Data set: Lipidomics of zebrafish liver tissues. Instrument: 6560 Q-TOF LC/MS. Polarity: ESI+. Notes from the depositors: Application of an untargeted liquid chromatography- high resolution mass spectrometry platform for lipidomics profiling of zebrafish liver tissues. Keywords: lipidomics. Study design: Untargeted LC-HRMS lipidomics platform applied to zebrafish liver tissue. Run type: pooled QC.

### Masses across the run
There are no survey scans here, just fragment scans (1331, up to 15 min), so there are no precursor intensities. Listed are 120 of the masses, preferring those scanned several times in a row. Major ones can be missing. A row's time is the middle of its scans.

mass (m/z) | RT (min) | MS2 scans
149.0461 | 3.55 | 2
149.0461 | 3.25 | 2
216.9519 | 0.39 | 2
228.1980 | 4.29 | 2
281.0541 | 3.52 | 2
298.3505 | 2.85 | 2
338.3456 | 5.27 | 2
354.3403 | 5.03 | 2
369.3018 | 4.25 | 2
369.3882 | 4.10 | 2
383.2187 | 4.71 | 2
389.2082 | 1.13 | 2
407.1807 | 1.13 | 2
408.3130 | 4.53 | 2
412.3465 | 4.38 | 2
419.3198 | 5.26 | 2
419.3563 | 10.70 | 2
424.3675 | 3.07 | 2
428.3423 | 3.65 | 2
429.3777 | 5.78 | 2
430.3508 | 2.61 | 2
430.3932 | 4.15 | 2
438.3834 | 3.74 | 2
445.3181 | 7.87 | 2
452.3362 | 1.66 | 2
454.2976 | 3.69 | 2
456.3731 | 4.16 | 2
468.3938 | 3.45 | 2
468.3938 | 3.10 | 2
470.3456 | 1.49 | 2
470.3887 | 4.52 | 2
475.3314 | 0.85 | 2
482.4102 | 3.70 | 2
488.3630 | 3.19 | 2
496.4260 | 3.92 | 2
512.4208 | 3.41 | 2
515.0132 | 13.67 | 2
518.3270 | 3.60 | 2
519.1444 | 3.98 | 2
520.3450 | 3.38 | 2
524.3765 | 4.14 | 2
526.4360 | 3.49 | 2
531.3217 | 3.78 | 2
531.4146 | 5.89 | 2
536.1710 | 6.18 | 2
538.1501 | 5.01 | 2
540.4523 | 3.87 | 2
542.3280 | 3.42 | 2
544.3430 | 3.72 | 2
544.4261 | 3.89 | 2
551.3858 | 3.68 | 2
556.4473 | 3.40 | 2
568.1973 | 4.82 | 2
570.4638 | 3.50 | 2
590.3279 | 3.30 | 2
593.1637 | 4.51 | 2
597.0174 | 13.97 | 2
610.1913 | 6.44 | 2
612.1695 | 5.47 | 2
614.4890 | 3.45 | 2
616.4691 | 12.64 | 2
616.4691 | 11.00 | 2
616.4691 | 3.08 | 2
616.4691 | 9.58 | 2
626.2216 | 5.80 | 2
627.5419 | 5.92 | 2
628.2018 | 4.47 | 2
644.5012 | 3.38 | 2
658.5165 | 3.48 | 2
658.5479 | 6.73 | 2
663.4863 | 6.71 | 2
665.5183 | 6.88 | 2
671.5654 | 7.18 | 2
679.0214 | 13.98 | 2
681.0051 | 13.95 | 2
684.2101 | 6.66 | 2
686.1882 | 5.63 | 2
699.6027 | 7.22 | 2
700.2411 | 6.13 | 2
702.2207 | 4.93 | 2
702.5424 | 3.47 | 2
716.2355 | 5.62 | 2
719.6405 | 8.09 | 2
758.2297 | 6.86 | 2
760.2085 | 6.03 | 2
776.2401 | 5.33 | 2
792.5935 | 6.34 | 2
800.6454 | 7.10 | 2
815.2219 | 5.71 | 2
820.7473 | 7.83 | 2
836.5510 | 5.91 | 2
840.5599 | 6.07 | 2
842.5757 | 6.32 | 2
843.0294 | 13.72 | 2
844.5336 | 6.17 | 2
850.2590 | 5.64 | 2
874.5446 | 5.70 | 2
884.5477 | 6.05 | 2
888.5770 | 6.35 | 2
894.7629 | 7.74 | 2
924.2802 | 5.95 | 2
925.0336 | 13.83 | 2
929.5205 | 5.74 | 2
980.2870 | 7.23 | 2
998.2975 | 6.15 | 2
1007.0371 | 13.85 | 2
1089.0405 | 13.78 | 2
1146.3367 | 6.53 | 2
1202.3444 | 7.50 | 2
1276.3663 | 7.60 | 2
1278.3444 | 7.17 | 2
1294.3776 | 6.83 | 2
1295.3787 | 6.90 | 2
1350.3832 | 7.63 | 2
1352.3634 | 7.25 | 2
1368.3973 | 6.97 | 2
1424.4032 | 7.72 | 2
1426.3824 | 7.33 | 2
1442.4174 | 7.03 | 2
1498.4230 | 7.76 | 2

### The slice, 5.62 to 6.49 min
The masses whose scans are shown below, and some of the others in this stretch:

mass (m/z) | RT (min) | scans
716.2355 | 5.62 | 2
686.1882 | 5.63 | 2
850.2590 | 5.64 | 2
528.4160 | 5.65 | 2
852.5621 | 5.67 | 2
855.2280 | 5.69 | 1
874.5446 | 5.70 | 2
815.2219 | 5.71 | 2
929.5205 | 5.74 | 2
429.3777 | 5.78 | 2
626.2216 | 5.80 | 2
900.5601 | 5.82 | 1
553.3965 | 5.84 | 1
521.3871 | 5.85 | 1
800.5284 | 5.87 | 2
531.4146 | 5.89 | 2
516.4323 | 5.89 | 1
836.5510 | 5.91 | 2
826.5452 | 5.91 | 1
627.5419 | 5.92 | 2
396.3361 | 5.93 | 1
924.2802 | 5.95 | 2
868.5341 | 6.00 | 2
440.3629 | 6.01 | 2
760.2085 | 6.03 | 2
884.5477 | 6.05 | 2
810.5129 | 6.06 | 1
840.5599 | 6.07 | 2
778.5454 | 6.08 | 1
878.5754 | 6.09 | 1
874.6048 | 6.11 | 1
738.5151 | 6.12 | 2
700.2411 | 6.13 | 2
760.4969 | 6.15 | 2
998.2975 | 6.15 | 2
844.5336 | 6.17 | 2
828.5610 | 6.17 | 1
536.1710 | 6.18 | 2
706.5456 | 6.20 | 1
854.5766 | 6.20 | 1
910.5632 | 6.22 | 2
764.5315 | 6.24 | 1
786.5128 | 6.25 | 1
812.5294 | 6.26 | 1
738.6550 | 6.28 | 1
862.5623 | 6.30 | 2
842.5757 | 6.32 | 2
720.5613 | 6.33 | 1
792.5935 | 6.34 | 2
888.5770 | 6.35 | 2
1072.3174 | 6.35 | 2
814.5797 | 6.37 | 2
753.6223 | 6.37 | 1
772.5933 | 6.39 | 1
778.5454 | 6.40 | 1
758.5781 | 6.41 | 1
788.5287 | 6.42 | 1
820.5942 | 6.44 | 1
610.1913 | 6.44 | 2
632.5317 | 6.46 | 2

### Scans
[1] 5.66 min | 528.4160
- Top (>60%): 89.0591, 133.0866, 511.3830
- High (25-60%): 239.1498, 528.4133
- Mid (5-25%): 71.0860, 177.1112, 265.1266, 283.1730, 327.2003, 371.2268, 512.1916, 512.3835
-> Tentatively CCCCCCCCCCOCCOCCOCCOCCOCCOCCOCCOCCO or a related isomer (C26H54O9, [M+NH4]+). Estimated probability 0.58. Likely class: Organooxygen compounds.
Peak formulas, by exact mass:
71.0860 C5H11+
89.0591 C4H9O2+
133.0866 C6H13O3+
177.1112 C8H17O4+
239.1498 C10H23O6+
265.1266 C11H21O7+
283.1730 C12H27O7+
327.2003 C14H31O8+
371.2268 C16H35O9+ loss of C10H23N
511.3830 C26H55O9+ loss of NH3
528.4133 C26H58NO9+ precursor

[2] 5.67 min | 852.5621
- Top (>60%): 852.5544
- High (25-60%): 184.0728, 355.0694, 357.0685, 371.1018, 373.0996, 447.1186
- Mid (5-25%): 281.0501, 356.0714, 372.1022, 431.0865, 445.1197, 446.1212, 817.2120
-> Fragments are those of a phosphatidylcholine. Mass fits PC 42:11, C50H78NO8P, as [M+H]+.
Peak formulas, by exact mass:
184.0728 C5H15NO4P+
371.1018 C20H20O5P+
852.5544 C50H79NO8P+ precursor

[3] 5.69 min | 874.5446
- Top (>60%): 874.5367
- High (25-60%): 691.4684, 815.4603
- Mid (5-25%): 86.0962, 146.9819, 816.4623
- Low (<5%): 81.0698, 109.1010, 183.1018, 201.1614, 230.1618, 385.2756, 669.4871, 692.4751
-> Comes out with scan 2, and together they fit one molecule, C50H78NO8P, as [M+H]+ there and [M+Na]+ here. Lipid PC 42:11 (C50H78NO8P, [M+Na]+); chains and positions are not fixed. Estimated probability 0.92.
Peak formulas, by exact mass:
86.0962 C5H12N+
146.9819 C2H5NaO4P+
815.4603 C47H69NaO8P+ loss of C3H9N
874.5367 C50H78NNaO8P+ precursor

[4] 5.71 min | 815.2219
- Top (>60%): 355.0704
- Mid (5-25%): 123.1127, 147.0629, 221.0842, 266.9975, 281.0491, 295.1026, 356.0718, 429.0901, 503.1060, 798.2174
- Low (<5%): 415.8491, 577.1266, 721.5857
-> Likely siloxane background ion. Estimated probability 0.95.

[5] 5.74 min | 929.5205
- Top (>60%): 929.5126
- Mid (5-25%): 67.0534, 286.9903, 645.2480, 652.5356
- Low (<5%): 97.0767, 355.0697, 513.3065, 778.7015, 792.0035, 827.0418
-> Small ions: 97.0767 C5H9N2+, 67.0534 C5H7+. Formula: undetermined. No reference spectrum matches.

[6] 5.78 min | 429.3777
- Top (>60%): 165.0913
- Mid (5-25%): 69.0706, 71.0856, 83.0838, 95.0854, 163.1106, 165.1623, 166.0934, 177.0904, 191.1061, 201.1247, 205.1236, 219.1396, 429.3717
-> The ion is C29H49O2+. Estimated probability 0.99. Likely class: Prenol lipids.
Peak formulas, by exact mass:
69.0706 C5H9+
71.0856 C5H11+
95.0854 C7H11+
163.1106 C11H15O+
165.0913 C10H13O2+
177.0904 C11H13O2+
191.1061 C12H15O2+
429.3717 C29H49O2+ precursor
Chance of each structure:
0.12 Cc1c(C)c2c(c(C)c1O)C=CC(C)(CCCC(C)CCCC(C)CCCC(C)C)O2 as [M+H]+
0.09 Tocopherylquinone, CC1=C(C)C(=O)C(CCC(C)(O)CCCC(C)CCCC(C)CCCC(C)C)=C(C)C1=O as [M+H-H2O]+
0.04 Cc1c(C)c2c(c(C)c1O)CCC(C)(CCCC(C)CCCC(C)CCCC(C)(C)O)O2 as [M+H-H2O]+
0.03 13-hydroxy-alpha-tocopherol, Cc1c(C)c2c(c(C)c1O)CCC(C)(CCCC(C)CCCC(C)CCCC(C)CO)O2 as [M+H-H2O]+
0.72 not listed

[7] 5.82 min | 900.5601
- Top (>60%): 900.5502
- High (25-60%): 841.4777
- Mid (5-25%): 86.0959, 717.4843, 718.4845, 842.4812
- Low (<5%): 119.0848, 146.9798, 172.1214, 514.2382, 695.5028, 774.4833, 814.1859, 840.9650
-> Likely the lipid PC 44:12 (C52H80NO8P, [M+Na]+). Estimated probability 0.81.
Peak formulas, by exact mass:
86.0959 C5H12N+
119.0848 C9H11+
841.4777 C49H71NaO8P+ loss of C3H9N
900.5502 C52H80NNaO8P+ precursor

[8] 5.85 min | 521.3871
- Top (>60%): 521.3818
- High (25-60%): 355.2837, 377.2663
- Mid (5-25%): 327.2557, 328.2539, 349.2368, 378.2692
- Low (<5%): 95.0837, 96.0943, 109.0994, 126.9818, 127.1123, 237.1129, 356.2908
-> Ion formula probably C29H54NaO6+.
Peak formulas, by exact mass:
127.1123 C8H15O+
237.1129 C13H17O4+
349.2368 C19H34NaO4+ loss of C10H20O2
377.2663 C21H38NaO4+ loss of C8H16O2
521.3818 C29H54NaO6+ precursor

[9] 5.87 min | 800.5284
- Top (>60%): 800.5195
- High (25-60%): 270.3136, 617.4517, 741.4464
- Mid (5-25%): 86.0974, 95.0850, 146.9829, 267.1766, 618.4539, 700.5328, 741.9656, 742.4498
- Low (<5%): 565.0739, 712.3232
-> A weak lead: PC 36:6, C44H76NO8P, [M+Na]+. This scan alone may not settle the call. Estimated probability 0.52.
Peak formulas, by exact mass:
95.0850 C7H11+
270.3136 C18H40N+
741.4464 C41H67NaO8P+ loss of C3H9N
800.5195 C44H76NNaO8P+ precursor

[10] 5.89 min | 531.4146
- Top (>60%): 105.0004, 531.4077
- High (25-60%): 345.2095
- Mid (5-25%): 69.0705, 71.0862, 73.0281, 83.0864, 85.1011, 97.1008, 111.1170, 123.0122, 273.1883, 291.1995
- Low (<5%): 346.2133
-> C30H59O5S+; most likely C30H58O5S as [M+H]+. No structure assigned. Estimated probability 0.97. Likely class: Carboxylic acids and derivatives.
Peak formulas, by exact mass:
69.0705 C5H9+
71.0862 C5H11+
73.0281 C3H5O2+
83.0864 C6H11+
85.1011 C6H13+
97.1008 C7H13+
105.0004 C3H5O2S+
111.1170 C8H15+
273.1883 C15H29O2S+
291.1995 C15H31O3S+
345.2095 C18H33O4S+ loss of C12H26O
531.4077 C30H59O5S+ precursor
Chance of each structure for C30H58O5S [M+H]+:
0.44 Didodecyl 3,3'-sulphinylbispropionate, CCCCCCCCCCCCOC(=O)CC[S+]([O-])CCC(=O)OCCCCCCCCCCCC
0.04 CCCCCCCCCCCCOC(=O)CCSCCC(=O)OCCCCCCC(O)CCCCC
0.03 CCCCCCCCCCCCOC(=O)CCSCC(O)C(=O)OCCCCCCCCCCCC
0.03 CCCCCCCCCCCCOC(=O)CCSCCC(=O)OCCCCCCCCCCCCO (in silico)
0.46 not listed

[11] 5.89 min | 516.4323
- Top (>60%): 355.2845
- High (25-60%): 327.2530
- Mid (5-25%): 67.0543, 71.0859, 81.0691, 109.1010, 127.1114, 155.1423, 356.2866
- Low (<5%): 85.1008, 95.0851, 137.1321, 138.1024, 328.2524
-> C29H58NO6+; most likely C29H54O6 as [M+NH4]+. No structure assigned. Estimated probability 0.96. Likely class: Glycerolipids.
Peak formulas, by exact mass:
67.0543 C5H7+
71.0859 C5H11+
81.0691 C6H9+
109.1010 C8H13+
127.1114 C8H15O+
155.1423 C10H19O+
327.2530 C19H35O4+ loss of C10H23NO2
355.2845 C21H39O4+ loss of C8H19NO2

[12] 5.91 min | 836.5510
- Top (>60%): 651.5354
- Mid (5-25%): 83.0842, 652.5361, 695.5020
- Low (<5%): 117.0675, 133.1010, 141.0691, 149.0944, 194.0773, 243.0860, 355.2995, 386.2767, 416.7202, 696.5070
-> Lipid: PS 40:6 (C46H78NO10P, [M+H]+).
Peak formulas, by exact mass:
695.5020 C40H72O7P+ loss of C6H7NO3

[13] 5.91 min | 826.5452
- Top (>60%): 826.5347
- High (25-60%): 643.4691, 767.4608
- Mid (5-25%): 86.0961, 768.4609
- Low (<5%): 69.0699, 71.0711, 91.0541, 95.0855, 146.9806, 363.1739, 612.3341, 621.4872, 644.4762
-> C46H78NNaO8P+; most likely C46H78NO8P as [M+Na]+. No structure assigned. Estimated probability 0.95. Likely class: Glycerophospholipids.
Peak formulas, by exact mass:
69.0699 C5H9+
86.0961 C5H12N+
146.9806 C2H5NaO4P+
767.4608 C43H69NaO8P+ loss of C3H9N
768.4609 C42H68NNaO8P+ loss of C4H10
826.5347 C46H78NNaO8P+ precursor

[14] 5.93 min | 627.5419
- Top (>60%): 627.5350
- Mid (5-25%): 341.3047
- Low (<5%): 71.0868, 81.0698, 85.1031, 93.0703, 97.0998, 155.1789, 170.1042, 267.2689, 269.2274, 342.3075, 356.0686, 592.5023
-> Ion formula probably C41H71O4+. This scan alone may not settle the call. Estimated probability 0.67.
Peak formulas, by exact mass:
81.0698 C6H9+
93.0703 C7H9+
155.1789 C11H23+
267.2689 C18H35O+
269.2274 C20H29+
341.3047 C21H41O3+
627.5350 C41H71O4+ precursor

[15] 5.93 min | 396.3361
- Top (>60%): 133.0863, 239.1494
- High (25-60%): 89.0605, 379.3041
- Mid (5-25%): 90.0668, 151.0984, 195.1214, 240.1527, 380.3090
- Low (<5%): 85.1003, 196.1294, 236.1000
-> The ion is C20H46NO6+. Estimated probability 1.00. Likely class: Organooxygen compounds.
Peak formulas, by exact mass:
89.0605 C4H9O2+
133.0863 C6H13O3+
151.0984 C9H13NO+•
195.1214 C8H19O5+
239.1494 C10H23O6+ loss of C10H23N
379.3041 C20H43O6+ loss of NH3

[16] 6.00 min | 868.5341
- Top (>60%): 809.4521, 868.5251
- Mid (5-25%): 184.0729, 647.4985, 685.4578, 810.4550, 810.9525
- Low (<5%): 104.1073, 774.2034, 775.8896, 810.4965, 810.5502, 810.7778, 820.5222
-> Precursor loses C3H9N to 809.4521. Small ions: 104.1073 C5H14NO+. Formula: undetermined. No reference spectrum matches.

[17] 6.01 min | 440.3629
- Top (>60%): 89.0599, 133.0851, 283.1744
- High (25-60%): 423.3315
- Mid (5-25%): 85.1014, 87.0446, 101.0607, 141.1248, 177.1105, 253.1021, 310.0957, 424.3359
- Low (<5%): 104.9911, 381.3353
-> Tentatively CCCCCCCCCCOCCOCCOCCOCCOCCOCCO or a related isomer (C22H46O7, [M+NH4]+). Estimated probability 0.51. Likely class: Organooxygen compounds.
Peak formulas, by exact mass:
85.1014 C6H13+
87.0446 C4H7O2+
89.0599 C4H9O2+
101.0607 C5H9O2+
133.0851 C6H13O3+
283.1744 C12H27O7+ loss of C10H23N
423.3315 C22H47O7+ loss of NH3
Chance of each structure for C22H46O7 [M+NH4]+:
0.42 CCCCCCCCCCOCCOCCOCCOCCOCCOCCO
0.05 CCCCCCCCC(C)OCCOCCOCCOCCOCCOCCO (in silico)
0.05 CCCCCC(CCC)COCCOCCOCCOCCOCCOCCO
0.48 not listed

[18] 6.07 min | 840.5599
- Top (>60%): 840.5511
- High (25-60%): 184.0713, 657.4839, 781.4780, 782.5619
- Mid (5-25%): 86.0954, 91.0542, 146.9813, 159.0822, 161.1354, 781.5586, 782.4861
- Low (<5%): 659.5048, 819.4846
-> Ion formula probably C47H80NNaO8P+. Estimated probability 0.74. Likely class: Glycerophospholipids.
Peak formulas, by exact mass:
86.0954 C5H12N+
91.0542 C7H7+
146.9813 C2H5NaO4P+
659.5048 C44H67O4+
781.4780 C44H71NaO8P+ loss of C3H9N
782.4861 C44H72NaO8P+•
840.5511 C47H80NNaO8P+ precursor

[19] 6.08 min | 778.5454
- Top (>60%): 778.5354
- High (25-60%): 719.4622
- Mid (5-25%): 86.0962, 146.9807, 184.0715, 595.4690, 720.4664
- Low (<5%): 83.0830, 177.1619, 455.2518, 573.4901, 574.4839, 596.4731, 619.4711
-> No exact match. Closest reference: PC 34:1 ([M+Na]+ 782.5670), shifted by -4.0313 (-H4). Formula C42H78NO8P, [M+Na]+. Probably four fewer hydrogens (two more double bonds or rings); the site is not known.
Peak formulas, by exact mass:
86.0962 C5H12N+
146.9807 C2H5NaO4P+
778.5354 C42H78NNaO8P+ precursor

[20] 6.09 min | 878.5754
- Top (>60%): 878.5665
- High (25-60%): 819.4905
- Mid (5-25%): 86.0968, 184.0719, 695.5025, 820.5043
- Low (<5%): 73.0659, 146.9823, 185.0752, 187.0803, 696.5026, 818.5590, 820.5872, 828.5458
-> C50H82NNaO8P+; most likely C50H82NO8P as [M+Na]+. No structure assigned. Estimated probability 0.74. Likely class: Glycerophospholipids.
Peak formulas, by exact mass:
86.0968 C5H12N+
146.9823 C2H5NaO4P+
819.4905 C47H73NaO8P+ loss of C3H9N
820.5043 C47H74NaO8P+•
828.5458 C46H80NNaO8P+ loss of C4H2
878.5665 C50H82NNaO8P+ precursor

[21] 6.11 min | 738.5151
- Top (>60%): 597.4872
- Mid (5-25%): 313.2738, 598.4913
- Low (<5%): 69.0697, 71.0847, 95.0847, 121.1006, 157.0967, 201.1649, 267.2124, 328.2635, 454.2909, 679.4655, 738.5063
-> Lipid: PE 36:5 (C41H72NO8P, [M+H]+). Sum composition; the individual chains are not resolved.
Peak formulas, by exact mass:
313.2738 C19H37O3+
597.4872 C39H65O4+ loss of C2H8NO4P
738.5063 C41H73NO8P+ precursor

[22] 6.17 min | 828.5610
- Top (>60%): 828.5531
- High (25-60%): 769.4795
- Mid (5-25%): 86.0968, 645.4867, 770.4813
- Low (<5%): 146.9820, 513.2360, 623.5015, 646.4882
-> C46H80NNaO8P+; most likely C46H80NO8P as [M+Na]+. No structure assigned. Estimated probability 0.88. Likely class: Glycerophospholipids.
Peak formulas, by exact mass:
86.0968 C5H12N+
146.9820 C2H5NaO4P+
769.4795 C43H71NaO8P+ loss of C3H9N
828.5531 C46H80NNaO8P+ precursor

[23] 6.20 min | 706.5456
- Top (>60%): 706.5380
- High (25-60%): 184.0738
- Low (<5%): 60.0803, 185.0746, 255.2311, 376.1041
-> [M+H]+ of PC 30:0, C38H76NO8P (rule-based lipid annotation).
Peak formulas, by exact mass:
60.0803 C3H10N+
184.0738 C5H15NO4P+
255.2311 C16H31O2+
706.5380 C38H77NO8P+ precursor

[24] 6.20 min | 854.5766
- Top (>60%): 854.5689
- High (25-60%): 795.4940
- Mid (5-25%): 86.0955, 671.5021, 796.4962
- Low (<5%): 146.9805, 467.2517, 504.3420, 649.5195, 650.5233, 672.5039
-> C48H82NNaO8P+; most likely C48H82NO8P as [M+Na]+. No structure assigned. Estimated probability 0.97. Likely class: Glycerophospholipids.
Peak formulas, by exact mass:
86.0955 C5H12N+
795.4940 C45H73NaO8P+ loss of C3H9N
854.5689 C48H82NNaO8P+ precursor

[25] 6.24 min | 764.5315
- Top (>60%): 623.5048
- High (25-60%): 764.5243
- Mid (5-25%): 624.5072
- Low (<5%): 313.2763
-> The ion is C43H75NO8P+. Estimated probability 0.98. Likely class: Glycerophospholipids.
Peak formulas, by exact mass:
623.5048 C41H67O4+ loss of C2H8NO4P
764.5243 C43H75NO8P+ precursor

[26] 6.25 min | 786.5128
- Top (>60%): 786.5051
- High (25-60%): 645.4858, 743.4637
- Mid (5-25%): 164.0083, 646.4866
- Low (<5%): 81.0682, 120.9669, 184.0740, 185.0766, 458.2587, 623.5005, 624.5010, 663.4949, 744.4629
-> The ion is C43H74NNaO8P+. Estimated probability 0.98. Likely class: Glycerophospholipids.
Peak formulas, by exact mass:
164.0083 C2H8NNaO4P+
743.4637 C41H69NaO8P+ loss of C2H5N
786.5051 C43H74NNaO8P+ precursor

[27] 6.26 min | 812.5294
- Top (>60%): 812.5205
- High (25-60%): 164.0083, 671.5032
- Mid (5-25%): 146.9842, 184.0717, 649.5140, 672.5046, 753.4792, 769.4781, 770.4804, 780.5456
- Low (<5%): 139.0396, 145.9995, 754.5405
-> Ion formula probably C47H75NO8P+. Estimated probability 0.74. Likely class: Glycerophospholipids.
Peak formulas, by exact mass:
139.0396 C7H7O3+
145.9995 C4H5NO3P+
146.9842 C4H4O4P+
671.5032 C45H67O4+ loss of C2H8NO4P
769.4781 C45H70O8P+ loss of C2H5N
812.5205 C47H75NO8P+ precursor

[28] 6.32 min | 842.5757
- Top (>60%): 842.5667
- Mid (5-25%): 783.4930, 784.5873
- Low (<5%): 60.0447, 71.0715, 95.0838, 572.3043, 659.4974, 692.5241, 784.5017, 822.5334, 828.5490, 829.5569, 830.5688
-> C47H82NNaO8P+; most likely C47H82NO8P as [M+Na]+. No structure assigned. Estimated probability 0.85. Likely class: Glycerophospholipids. This scan alone may not settle the call.
Peak formulas, by exact mass:
60.0447 C2H6NO+
783.4930 C44H73NaO8P+ loss of C3H9N
784.5017 C44H74NaO8P+•
828.5490 C46H80NNaO8P+ loss of CH2
829.5569 C46H81NNaO8P+•
842.5667 C47H82NNaO8P+ precursor

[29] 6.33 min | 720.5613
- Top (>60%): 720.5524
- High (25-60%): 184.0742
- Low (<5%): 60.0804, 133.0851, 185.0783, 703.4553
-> [M+H]+ of PC 31:0, C39H78NO8P (rule-based lipid annotation).
Peak formulas, by exact mass:
184.0742 C5H15NO4P+
720.5524 C39H79NO8P+ precursor

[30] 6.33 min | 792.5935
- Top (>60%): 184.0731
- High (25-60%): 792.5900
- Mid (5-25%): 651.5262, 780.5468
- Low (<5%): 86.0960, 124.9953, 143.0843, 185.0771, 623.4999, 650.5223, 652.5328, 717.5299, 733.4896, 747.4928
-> [M+H]+ of PC O-38:6, C46H82NO7P (rule-based lipid annotation).
Peak formulas, by exact mass:
184.0731 C5H15NO4P+
792.5900 C46H83NO7P+ precursor

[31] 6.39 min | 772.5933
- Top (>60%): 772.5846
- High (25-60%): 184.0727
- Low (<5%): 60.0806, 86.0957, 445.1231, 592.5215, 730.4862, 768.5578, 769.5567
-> Ion formula probably C43H83NO8P+. Estimated probability 0.88. Likely class: Glycerophospholipids.
Peak formulas, by exact mass:
60.0806 C3H10N+
184.0727 C5H15NO4P+
772.5846 C43H83NO8P+ precursor

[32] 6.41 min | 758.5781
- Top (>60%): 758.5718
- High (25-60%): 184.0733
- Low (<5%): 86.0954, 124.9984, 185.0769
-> C42H81NO8P+; most likely C42H80NO8P as [M+H]+. No structure assigned. Estimated probability 0.94. Likely class: Glycerophospholipids.
Peak formulas, by exact mass:
86.0954 C5H12N+
184.0733 C5H15NO4P+
758.5718 C42H81NO8P+ precursor

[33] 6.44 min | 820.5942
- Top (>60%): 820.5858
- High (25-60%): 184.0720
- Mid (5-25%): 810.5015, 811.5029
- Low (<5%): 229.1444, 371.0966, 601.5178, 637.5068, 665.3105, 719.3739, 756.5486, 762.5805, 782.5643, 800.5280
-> C47H83NO8P+; most likely C47H82NO8P as [M+H]+. No structure assigned. Estimated probability 0.76.
Peak formulas, by exact mass:
184.0720 C5H15NO4P+
229.1444 C12H21O4+
601.5178 C39H69O4+
756.5486 C42H79NO8P+ loss of C5H4
762.5805 C45H81NO6P+ loss of C2H2O2
782.5643 C44H81NO8P+ loss of C3H2
820.5858 C47H83NO8P+ precursor

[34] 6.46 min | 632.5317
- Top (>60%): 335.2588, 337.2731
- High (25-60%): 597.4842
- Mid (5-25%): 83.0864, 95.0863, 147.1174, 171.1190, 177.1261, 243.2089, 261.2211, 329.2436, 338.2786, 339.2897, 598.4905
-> DG 18:2_18:3, C39H66O5, [M+NH4]+; diacylglycerol by its class-specific fragments.
Peak formulas, by exact mass:
83.0864 C6H11+
95.0863 C7H11+
147.1174 C11H15+
177.1261 C12H17O+
243.2089 C18H27+
261.2211 C18H29O+
335.2588 C21H35O3+
337.2731 C21H37O3+
339.2897 C21H39O3+
597.4842 C39H65O4+ loss of H2O + NH3

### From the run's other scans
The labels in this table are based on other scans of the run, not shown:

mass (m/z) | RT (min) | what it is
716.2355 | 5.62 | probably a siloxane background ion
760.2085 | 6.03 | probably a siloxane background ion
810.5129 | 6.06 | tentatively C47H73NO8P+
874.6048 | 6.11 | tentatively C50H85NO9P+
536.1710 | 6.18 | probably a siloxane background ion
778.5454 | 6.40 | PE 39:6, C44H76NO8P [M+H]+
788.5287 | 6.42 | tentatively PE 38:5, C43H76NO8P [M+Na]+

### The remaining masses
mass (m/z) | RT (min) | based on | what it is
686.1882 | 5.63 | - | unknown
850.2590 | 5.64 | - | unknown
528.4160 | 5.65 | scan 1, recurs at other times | tentatively CCCCCCCCCCOCCOCCOCCOCCOCCOCCOCCOCCO or an isomer, C26H54O9 [M+NH4]+, usually a lab contaminant (perhaps background, or a peak's tail)
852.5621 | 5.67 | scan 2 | PC 42:11, C50H78NO8P [M+H]+
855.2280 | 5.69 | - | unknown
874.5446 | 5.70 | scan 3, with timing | probably [M+Na]+ of the molecule that gives 852.5621 (PC 42:11)
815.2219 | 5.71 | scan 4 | probably a siloxane background ion
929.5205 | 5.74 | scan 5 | unknown
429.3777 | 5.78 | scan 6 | C29H49O2+
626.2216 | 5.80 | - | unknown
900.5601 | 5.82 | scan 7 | likely PC 44:12, C52H80NO8P [M+Na]+
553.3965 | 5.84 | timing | probably [M+Na]+ of the molecule that gives 531.4146 (C30H58O5S)
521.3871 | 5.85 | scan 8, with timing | probably [M+Na]+ of the molecule that gives 516.4323 (C29H54O6)
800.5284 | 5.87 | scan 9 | tentatively PC 36:6, C44H76NO8P [M+Na]+
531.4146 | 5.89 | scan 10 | probably C30H58O5S [M+H]+
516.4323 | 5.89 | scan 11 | probably C29H54O6 [M+NH4]+
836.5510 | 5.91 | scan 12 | PS 40:6, C46H78NO10P [M+H]+
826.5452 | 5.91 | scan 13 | probably C46H78NO8P [M+Na]+
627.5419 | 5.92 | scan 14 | tentatively C41H71O4+
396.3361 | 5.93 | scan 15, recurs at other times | C20H46NO6+ (perhaps background, or a peak's tail)
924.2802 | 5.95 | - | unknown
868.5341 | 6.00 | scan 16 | unknown
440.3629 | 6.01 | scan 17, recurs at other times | tentatively CCCCCCCCCCOCCOCCOCCOCCOCCOCCO or an isomer, C22H46O7 [M+NH4]+, usually a lab contaminant (perhaps background, or a peak's tail)
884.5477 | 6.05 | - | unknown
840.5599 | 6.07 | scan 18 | tentatively C47H80NNaO8P+
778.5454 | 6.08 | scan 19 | probably C42H78NO8P [M+Na]+
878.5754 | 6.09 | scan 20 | probably C50H82NO8P [M+Na]+
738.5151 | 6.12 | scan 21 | PE 36:5, C41H72NO8P [M+H]+
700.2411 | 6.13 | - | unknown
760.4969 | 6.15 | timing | probably [M+Na]+ of the molecule that gives 738.5151 (PE 36:5)
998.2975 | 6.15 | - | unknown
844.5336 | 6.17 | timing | probably [M+K]+ of the molecule that gives 828.5610 (C46H80NO8P)
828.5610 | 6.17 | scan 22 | probably C46H80NO8P [M+Na]+
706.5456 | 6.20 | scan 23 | PC 30:0, C38H76NO8P [M+H]+
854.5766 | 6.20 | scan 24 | probably C48H82NO8P [M+Na]+
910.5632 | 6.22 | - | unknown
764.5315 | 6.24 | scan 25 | C43H75NO8P+
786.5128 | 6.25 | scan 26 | C43H74NNaO8P+
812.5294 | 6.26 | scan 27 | tentatively C47H75NO8P+
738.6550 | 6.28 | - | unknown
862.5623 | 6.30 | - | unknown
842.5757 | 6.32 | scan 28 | probably C47H82NO8P [M+Na]+
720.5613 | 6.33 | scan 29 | PC 31:0, C39H78NO8P [M+H]+
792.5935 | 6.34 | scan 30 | PC O-38:6, C46H82NO7P [M+H]+
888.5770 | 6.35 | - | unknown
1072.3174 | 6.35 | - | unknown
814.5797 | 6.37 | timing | probably [M+Na]+ of the molecule that gives 792.5935 (PC O-38:6)
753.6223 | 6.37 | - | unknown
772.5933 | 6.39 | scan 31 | tentatively C43H83NO8P+
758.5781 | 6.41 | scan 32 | probably C42H80NO8P [M+H]+
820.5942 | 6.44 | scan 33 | probably C47H82NO8P [M+H]+
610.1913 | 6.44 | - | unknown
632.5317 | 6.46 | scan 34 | DG 18:2_18:3, C39H66O5 [M+NH4]+

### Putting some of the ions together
- At 5.67 min, 2 masses probably come from one molecule, PC 42:11 (C50H78NO8P): 852.5621 [M+H]+ and 874.5446 [M+Na]+.
- At 5.89 min, 2 masses probably come from one molecule, C30H58O5S: 531.4146 [M+H]+ and 553.3965 [M+Na]+.
- At 5.89 min, 2 masses probably come from one molecule, C29H54O6: 516.4323 [M+NH4]+ and 521.3871 [M+Na]+.
- At 6.12 min, 2 masses probably come from one molecule, PE 36:5 (C41H72NO8P): 738.5151 [M+H]+ and 760.4969 [M+Na]+.
- At 6.17 min, 2 masses probably come from one molecule, C46H80NO8P: 828.5610 [M+Na]+ and 844.5336 [M+K]+.
- At 6.34 min, 2 masses probably come from one molecule, PC O-38:6 (C46H82NO7P): 792.5935 [M+H]+ and 814.5797 [M+Na]+.